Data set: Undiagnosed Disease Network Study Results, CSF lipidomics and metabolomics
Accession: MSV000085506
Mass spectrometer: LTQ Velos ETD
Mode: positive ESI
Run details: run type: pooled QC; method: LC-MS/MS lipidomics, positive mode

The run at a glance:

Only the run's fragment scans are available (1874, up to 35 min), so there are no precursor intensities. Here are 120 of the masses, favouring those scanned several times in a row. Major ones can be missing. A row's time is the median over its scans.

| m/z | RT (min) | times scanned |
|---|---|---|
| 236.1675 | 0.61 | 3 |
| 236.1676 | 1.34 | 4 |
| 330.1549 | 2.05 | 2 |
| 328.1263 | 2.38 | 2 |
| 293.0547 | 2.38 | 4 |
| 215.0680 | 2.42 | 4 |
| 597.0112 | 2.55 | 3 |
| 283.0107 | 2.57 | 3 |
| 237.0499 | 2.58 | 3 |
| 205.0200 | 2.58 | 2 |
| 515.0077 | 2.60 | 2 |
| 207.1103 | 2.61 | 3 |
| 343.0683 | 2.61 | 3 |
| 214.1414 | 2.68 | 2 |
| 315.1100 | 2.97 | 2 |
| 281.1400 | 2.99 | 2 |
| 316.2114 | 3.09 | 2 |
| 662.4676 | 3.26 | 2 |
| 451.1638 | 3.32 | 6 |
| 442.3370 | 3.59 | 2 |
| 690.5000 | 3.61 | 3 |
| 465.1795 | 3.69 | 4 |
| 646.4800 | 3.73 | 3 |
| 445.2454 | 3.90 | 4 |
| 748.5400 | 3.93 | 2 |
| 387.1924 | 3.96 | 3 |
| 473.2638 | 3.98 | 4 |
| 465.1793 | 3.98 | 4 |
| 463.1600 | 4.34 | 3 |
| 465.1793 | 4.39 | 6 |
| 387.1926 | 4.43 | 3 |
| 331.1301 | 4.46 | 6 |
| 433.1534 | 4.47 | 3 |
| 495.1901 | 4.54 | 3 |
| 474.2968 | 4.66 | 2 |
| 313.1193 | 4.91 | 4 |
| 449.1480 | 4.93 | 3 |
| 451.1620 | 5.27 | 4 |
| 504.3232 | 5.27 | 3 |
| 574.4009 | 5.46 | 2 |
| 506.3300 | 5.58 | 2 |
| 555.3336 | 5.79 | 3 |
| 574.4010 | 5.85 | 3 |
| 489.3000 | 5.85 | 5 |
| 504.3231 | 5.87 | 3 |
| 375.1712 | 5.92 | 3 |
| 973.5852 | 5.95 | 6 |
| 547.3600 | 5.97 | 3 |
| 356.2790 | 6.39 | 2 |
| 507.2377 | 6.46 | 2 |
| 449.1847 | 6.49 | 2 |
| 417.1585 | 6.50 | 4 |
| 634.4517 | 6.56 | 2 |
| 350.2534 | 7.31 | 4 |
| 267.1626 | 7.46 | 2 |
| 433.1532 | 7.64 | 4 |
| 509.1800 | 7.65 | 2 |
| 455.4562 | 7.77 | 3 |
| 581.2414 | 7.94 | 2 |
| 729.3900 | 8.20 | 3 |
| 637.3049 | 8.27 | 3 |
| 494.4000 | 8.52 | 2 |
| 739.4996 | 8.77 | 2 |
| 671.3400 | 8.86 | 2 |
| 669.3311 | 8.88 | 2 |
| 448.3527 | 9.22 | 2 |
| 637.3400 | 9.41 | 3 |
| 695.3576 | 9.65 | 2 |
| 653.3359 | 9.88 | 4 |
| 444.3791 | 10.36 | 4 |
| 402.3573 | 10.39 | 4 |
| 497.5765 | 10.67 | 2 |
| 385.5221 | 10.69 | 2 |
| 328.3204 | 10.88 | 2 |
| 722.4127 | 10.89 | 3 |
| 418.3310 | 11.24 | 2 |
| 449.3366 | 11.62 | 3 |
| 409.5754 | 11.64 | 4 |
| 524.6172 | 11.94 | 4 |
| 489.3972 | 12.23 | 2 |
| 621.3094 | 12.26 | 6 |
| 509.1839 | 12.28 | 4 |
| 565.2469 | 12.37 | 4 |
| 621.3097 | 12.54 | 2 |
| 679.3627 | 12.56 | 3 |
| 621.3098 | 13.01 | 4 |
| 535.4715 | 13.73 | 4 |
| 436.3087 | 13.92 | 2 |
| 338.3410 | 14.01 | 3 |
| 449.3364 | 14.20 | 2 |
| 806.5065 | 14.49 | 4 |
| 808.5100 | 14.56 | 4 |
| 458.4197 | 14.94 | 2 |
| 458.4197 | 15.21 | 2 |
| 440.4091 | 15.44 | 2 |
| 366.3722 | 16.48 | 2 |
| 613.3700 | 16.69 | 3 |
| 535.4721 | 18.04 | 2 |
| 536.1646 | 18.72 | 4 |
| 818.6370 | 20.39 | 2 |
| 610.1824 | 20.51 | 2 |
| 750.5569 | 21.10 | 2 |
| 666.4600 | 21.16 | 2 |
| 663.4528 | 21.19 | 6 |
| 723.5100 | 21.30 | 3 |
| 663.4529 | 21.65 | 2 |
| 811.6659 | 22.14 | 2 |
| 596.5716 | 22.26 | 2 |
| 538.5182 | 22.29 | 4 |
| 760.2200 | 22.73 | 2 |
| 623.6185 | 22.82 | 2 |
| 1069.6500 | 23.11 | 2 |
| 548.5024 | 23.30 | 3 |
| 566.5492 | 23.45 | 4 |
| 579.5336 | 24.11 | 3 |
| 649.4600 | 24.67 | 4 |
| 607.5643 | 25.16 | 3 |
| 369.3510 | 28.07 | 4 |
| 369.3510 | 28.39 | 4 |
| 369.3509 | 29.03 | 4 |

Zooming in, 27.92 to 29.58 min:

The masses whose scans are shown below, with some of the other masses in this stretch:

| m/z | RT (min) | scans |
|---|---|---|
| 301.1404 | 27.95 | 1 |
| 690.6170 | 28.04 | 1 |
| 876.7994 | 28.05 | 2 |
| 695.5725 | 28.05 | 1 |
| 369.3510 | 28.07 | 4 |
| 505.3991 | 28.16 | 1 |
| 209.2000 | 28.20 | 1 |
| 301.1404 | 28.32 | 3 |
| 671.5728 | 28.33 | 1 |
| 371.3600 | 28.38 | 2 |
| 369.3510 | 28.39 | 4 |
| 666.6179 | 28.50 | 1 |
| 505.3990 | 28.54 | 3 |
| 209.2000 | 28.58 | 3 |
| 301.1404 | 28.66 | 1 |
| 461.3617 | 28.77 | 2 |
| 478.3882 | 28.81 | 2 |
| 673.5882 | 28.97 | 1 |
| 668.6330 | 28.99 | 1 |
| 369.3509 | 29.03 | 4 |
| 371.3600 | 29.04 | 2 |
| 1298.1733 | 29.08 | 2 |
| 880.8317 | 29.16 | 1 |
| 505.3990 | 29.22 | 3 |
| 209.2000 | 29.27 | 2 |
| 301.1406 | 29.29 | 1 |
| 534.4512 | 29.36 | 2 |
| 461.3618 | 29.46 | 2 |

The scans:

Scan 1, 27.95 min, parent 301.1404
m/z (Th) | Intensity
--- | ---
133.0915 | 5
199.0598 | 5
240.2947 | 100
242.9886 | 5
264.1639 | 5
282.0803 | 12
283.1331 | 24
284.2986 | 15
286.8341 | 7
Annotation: Ion formula probably C16H22NaO4+. A better scan would help confirm this.

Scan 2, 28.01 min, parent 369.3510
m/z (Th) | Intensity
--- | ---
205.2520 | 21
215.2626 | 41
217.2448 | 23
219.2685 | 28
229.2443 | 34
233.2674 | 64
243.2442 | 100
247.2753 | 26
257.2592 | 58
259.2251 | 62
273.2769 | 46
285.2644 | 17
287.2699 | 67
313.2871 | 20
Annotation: The ion is C27H45+. A better scan would help confirm this. Some main peaks are unassigned, so the spectrum may be mixed.

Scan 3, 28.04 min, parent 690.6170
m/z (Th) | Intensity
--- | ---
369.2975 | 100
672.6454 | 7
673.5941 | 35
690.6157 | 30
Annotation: Ion formula probably C47H80NO2+. A better scan would help confirm this. Some main peaks are unassigned, so the spectrum may be mixed.

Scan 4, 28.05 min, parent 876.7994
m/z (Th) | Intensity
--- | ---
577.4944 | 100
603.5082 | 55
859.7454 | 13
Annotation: Ion formula probably C55H106NO6+. Some main peaks are unassigned, so the spectrum may be mixed.

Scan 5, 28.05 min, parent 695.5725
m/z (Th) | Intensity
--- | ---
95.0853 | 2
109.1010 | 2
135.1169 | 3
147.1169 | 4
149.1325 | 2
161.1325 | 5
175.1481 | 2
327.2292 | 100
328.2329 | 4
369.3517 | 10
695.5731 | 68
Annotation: Likely the lipid CE 20:4 (C47H76O2, [M+Na]+). Estimated probability 0.80.
Assigned peaks:
  147.1169 = C11H15+
  161.1325 = C12H17+
  327.2292 = C20H32NaO2+
  695.5731 = precursor

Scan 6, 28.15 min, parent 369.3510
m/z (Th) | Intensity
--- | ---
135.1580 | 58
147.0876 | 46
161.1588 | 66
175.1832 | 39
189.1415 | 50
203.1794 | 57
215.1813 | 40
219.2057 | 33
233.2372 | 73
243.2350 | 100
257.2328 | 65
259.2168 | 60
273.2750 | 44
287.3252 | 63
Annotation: Ion formula probably C27H45+. A better scan would help confirm this. Some main peaks are unassigned, so the spectrum may be mixed.

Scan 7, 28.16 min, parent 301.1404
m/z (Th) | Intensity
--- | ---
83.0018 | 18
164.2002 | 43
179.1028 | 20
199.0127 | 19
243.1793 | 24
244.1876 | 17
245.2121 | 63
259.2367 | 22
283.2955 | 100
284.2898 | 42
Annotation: The ion is C16H22NaO4+. This ion alone may not settle the call.

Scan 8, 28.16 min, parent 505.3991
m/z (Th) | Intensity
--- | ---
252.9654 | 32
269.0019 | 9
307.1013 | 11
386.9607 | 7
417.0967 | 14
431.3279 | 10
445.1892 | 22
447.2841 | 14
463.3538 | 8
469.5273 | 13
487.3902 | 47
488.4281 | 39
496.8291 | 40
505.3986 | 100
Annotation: Ion formula probably C30H53N2O4+. A better scan would help confirm this.

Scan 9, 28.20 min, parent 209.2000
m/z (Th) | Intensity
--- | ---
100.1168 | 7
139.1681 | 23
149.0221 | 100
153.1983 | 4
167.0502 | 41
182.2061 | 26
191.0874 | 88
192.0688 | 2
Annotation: The ion is C13H25N2+. A better scan would help confirm this. Some main peaks are unassigned, so the spectrum may be mixed.

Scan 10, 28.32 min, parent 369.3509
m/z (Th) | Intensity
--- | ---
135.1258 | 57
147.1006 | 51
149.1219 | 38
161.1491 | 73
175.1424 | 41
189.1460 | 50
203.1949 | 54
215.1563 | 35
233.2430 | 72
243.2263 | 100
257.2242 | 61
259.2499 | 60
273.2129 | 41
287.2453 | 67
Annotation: Ion formula probably C27H45+. A better scan would help confirm this. Some main peaks are unassigned, so the spectrum may be mixed.

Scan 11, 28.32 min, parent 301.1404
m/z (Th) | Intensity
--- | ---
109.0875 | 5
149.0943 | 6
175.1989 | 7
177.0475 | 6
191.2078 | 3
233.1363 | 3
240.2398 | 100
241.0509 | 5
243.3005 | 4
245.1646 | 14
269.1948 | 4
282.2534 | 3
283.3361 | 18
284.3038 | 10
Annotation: The ion is C16H22NaO4+. This ion alone may not settle the call.

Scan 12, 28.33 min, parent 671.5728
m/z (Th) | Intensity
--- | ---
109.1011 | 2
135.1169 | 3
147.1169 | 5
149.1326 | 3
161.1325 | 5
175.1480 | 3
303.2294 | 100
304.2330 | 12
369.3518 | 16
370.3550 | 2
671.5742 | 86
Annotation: Tentatively the lipid CE 18:2 (C45H76O2, [M+Na]+). Estimated probability 0.58.
Assigned peaks:
  147.1169 = C11H15+
  161.1325 = C12H17+
  303.2294 = C18H32NaO2+
  671.5742 = precursor

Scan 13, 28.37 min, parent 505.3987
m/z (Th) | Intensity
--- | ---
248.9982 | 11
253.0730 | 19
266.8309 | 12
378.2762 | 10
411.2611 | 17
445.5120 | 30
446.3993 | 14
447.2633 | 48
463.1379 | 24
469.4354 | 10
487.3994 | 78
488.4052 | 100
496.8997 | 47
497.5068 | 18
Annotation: Ion formula probably C30H53N2O4+. A better scan would help confirm this. Some main peaks are unassigned, so the spectrum may be mixed.

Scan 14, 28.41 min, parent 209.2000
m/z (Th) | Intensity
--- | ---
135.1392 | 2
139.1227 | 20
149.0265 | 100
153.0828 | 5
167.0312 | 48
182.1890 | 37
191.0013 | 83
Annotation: The ion is C13H25N2+. A better scan would help confirm this. Some main peaks are unassigned, so the spectrum may be mixed.

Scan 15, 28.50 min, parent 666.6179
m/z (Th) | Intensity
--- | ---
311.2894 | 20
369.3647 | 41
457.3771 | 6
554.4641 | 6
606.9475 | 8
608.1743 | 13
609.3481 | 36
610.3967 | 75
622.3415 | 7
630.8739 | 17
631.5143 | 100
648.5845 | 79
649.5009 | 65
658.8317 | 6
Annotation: The ion is C45H80NO2+. A better scan would help confirm this. Some main peaks are unassigned, so the spectrum may be mixed.

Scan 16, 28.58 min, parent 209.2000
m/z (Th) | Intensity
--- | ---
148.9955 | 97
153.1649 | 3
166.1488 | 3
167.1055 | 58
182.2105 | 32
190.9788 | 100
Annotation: Ion formula probably C13H25N2+. A better scan would help confirm this. Some main peaks are unassigned, so the spectrum may be mixed.

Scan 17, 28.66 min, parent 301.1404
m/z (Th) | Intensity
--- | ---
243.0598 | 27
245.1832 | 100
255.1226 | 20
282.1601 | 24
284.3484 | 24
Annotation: The ion is C16H22NaO4+. This ion alone may not settle the call.

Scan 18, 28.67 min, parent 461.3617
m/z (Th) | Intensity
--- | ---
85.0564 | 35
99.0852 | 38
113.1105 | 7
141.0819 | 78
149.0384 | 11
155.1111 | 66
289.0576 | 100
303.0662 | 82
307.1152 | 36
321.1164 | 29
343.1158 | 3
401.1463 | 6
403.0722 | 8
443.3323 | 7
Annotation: Ion formula probably C29H49O4+. This ion alone may not settle the call. Some main peaks are unassigned, so the spectrum may be mixed.

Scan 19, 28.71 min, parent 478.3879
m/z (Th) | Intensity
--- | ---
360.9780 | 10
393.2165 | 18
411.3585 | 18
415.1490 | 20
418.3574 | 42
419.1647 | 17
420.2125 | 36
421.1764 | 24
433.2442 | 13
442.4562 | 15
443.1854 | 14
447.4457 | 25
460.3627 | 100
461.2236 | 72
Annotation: Ion formula probably C29H52NO4+. A better scan would help confirm this. Some main peaks are unassigned, so the spectrum may be mixed.

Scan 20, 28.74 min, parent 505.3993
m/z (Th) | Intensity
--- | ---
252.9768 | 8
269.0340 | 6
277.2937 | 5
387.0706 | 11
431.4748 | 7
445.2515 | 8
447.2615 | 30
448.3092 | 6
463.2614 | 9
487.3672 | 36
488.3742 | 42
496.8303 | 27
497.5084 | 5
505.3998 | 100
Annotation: Ion formula probably C30H53N2O4+.

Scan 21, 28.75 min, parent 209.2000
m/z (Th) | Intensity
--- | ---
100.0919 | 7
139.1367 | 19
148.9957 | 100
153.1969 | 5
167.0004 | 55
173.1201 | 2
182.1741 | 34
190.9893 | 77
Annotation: Ion formula probably C13H25N2+. A better scan would help confirm this. Some main peaks are unassigned, so the spectrum may be mixed.

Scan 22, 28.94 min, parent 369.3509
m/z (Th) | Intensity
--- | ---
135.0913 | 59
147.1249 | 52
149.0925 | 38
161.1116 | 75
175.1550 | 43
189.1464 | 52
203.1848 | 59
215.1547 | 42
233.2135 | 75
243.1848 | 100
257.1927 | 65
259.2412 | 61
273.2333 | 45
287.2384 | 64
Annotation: The ion is C27H45+. A better scan would help confirm this. Some main peaks are unassigned, so the spectrum may be mixed.

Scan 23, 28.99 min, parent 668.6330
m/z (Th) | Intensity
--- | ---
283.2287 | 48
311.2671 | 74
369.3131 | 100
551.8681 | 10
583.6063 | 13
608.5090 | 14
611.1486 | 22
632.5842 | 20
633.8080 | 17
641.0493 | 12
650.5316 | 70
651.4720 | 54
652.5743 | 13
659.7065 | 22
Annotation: Ion formula probably C45H82NO2+. A better scan would help confirm this.

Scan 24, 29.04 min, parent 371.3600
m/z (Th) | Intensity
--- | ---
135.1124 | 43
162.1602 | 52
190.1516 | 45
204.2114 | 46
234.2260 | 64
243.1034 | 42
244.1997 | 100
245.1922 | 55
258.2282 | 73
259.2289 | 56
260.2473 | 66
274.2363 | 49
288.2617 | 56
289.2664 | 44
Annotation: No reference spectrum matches. Formula: undetermined. Low-mass fragments fit 162.1602 C7H20N3O+, 135.1124 C5H15N2O2+.

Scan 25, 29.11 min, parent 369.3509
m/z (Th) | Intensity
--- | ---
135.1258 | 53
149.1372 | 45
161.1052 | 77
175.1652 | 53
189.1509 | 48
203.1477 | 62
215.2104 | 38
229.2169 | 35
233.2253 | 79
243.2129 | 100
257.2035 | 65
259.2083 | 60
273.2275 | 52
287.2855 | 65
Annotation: The ion is C27H45+. A better scan would help confirm this. Some main peaks are unassigned, so the spectrum may be mixed.

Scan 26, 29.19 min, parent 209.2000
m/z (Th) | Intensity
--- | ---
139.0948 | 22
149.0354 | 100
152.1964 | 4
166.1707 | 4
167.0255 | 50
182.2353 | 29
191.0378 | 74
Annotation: Ion formula probably C13H25N2+. A better scan would help confirm this. Some main peaks are unassigned, so the spectrum may be mixed.

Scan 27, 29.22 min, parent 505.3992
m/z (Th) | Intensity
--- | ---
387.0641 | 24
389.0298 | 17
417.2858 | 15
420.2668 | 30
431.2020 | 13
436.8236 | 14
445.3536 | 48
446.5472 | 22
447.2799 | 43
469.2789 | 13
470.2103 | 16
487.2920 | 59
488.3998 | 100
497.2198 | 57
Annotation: Ion formula probably C30H53N2O4+. A better scan would help confirm this.

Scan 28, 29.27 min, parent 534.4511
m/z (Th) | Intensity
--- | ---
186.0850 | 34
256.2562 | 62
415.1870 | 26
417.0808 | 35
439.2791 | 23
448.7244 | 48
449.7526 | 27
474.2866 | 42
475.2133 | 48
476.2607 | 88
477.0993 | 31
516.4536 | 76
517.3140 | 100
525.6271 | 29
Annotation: Ion formula probably C33H60NO4+. A better scan would help confirm this. Some main peaks are unassigned, so the spectrum may be mixed.

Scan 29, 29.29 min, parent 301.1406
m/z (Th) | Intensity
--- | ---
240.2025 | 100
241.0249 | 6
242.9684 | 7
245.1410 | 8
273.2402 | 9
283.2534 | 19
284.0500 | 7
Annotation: The ion is C16H22NaO4+. This ion alone may not settle the call.

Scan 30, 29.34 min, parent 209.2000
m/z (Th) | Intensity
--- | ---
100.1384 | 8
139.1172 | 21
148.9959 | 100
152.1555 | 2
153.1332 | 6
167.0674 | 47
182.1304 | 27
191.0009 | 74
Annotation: Ion formula probably C13H25N2+. A better scan would help confirm this. Some main peaks are unassigned, so the spectrum may be mixed.

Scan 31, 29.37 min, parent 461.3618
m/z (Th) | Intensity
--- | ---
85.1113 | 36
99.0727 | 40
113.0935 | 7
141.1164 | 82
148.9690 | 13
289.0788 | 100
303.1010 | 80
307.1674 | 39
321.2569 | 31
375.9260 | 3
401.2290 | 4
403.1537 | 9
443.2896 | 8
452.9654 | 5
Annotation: Ion formula probably C29H49O4+. This ion alone may not settle the call. Some main peaks are unassigned, so the spectrum may be mixed.

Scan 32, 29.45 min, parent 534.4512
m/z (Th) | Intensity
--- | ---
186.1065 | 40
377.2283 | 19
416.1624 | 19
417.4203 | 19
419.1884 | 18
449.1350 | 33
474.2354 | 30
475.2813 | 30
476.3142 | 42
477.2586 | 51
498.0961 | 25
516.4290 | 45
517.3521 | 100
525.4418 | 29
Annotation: Ion formula probably C33H60NO4+. A better scan would help confirm this. Some main peaks are unassigned, so the spectrum may be mixed.

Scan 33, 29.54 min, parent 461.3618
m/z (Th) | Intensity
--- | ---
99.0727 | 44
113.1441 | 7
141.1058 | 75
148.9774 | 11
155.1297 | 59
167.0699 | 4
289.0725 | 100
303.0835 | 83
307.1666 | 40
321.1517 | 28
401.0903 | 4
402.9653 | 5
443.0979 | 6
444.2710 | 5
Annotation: Ion formula probably C29H49O4+. This ion alone may not settle the call. Some main peaks are unassigned, so the spectrum may be mixed.

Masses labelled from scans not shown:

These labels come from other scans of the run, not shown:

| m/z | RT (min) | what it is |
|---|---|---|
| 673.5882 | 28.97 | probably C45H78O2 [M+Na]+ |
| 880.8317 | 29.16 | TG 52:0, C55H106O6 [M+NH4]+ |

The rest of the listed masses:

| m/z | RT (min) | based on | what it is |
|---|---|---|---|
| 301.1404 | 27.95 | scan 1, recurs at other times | tentatively C16H22NaO4+ (perhaps background, or a peak's tail) |
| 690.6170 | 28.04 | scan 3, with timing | probably [M+NH4]+ of the molecule that gives 695.5725 (likely CE 20:4) |
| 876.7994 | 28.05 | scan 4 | tentatively C55H106NO6+ (the spectrum may be mixed) |
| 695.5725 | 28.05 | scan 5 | likely CE 20:4, C47H76O2 [M+Na]+ |
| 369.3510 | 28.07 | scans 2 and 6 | probably C27H45+ (the spectrum may be mixed) |
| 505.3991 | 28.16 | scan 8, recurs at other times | tentatively C30H53N2O4+ (perhaps background, or a peak's tail) |
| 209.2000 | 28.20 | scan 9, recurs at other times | probably C13H25N2+ (the spectrum may be mixed) (perhaps background, or a peak's tail) |
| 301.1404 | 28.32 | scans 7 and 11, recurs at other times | probably C16H22NaO4+ (perhaps background, or a peak's tail) |
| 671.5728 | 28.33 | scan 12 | tentatively CE 18:2, C45H76O2 [M+Na]+ |
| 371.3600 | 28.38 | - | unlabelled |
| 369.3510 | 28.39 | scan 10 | tentatively C27H45+ (the spectrum may be mixed) |
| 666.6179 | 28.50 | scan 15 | probably C45H80NO2+ (the spectrum may be mixed) |
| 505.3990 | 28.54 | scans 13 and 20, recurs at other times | tentatively C30H53N2O4+ (the spectrum may be mixed) (perhaps background, or a peak's tail) |
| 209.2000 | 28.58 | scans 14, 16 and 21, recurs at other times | probably C13H25N2+ (the spectrum may be mixed) (perhaps background, or a peak's tail) |
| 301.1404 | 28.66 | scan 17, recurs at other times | probably C16H22NaO4+ (perhaps background, or a peak's tail) |
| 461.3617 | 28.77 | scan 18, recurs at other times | tentatively C29H49O4+ (the spectrum may be mixed) (perhaps background, or a peak's tail) |
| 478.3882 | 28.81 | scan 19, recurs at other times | tentatively C29H52NO4+ (the spectrum may be mixed) (perhaps background, or a peak's tail) |
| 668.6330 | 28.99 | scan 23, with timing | probably [M+NH4]+ of the molecule that gives 673.5882 (C45H78O2) |
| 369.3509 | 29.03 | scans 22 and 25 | probably C27H45+ (the spectrum may be mixed) |
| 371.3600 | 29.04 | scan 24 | unlabelled |
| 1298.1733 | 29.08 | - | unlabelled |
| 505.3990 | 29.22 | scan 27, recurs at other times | tentatively C30H53N2O4+ (perhaps background, or a peak's tail) |
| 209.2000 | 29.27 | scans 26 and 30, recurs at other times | tentatively C13H25N2+ (the spectrum may be mixed) (perhaps background, or a peak's tail) |
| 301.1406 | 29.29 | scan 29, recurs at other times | probably C16H22NaO4+ (perhaps background, or a peak's tail) |
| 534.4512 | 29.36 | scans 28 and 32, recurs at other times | tentatively C33H60NO4+ (the spectrum may be mixed) (perhaps background, or a peak's tail) |
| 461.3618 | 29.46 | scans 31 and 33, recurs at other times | tentatively C29H49O4+ (the spectrum may be mixed) (perhaps background, or a peak's tail) |

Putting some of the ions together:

- At 28.05 min, 2 masses probably come from one molecule, likely CE 20:4 (C47H76O2): 695.5725 [M+Na]+ and 690.6170 [M+NH4]+.
- At 28.97 min, 2 masses probably come from one molecule, C45H78O2: 673.5882 [M+Na]+ and 668.6330 [M+NH4]+.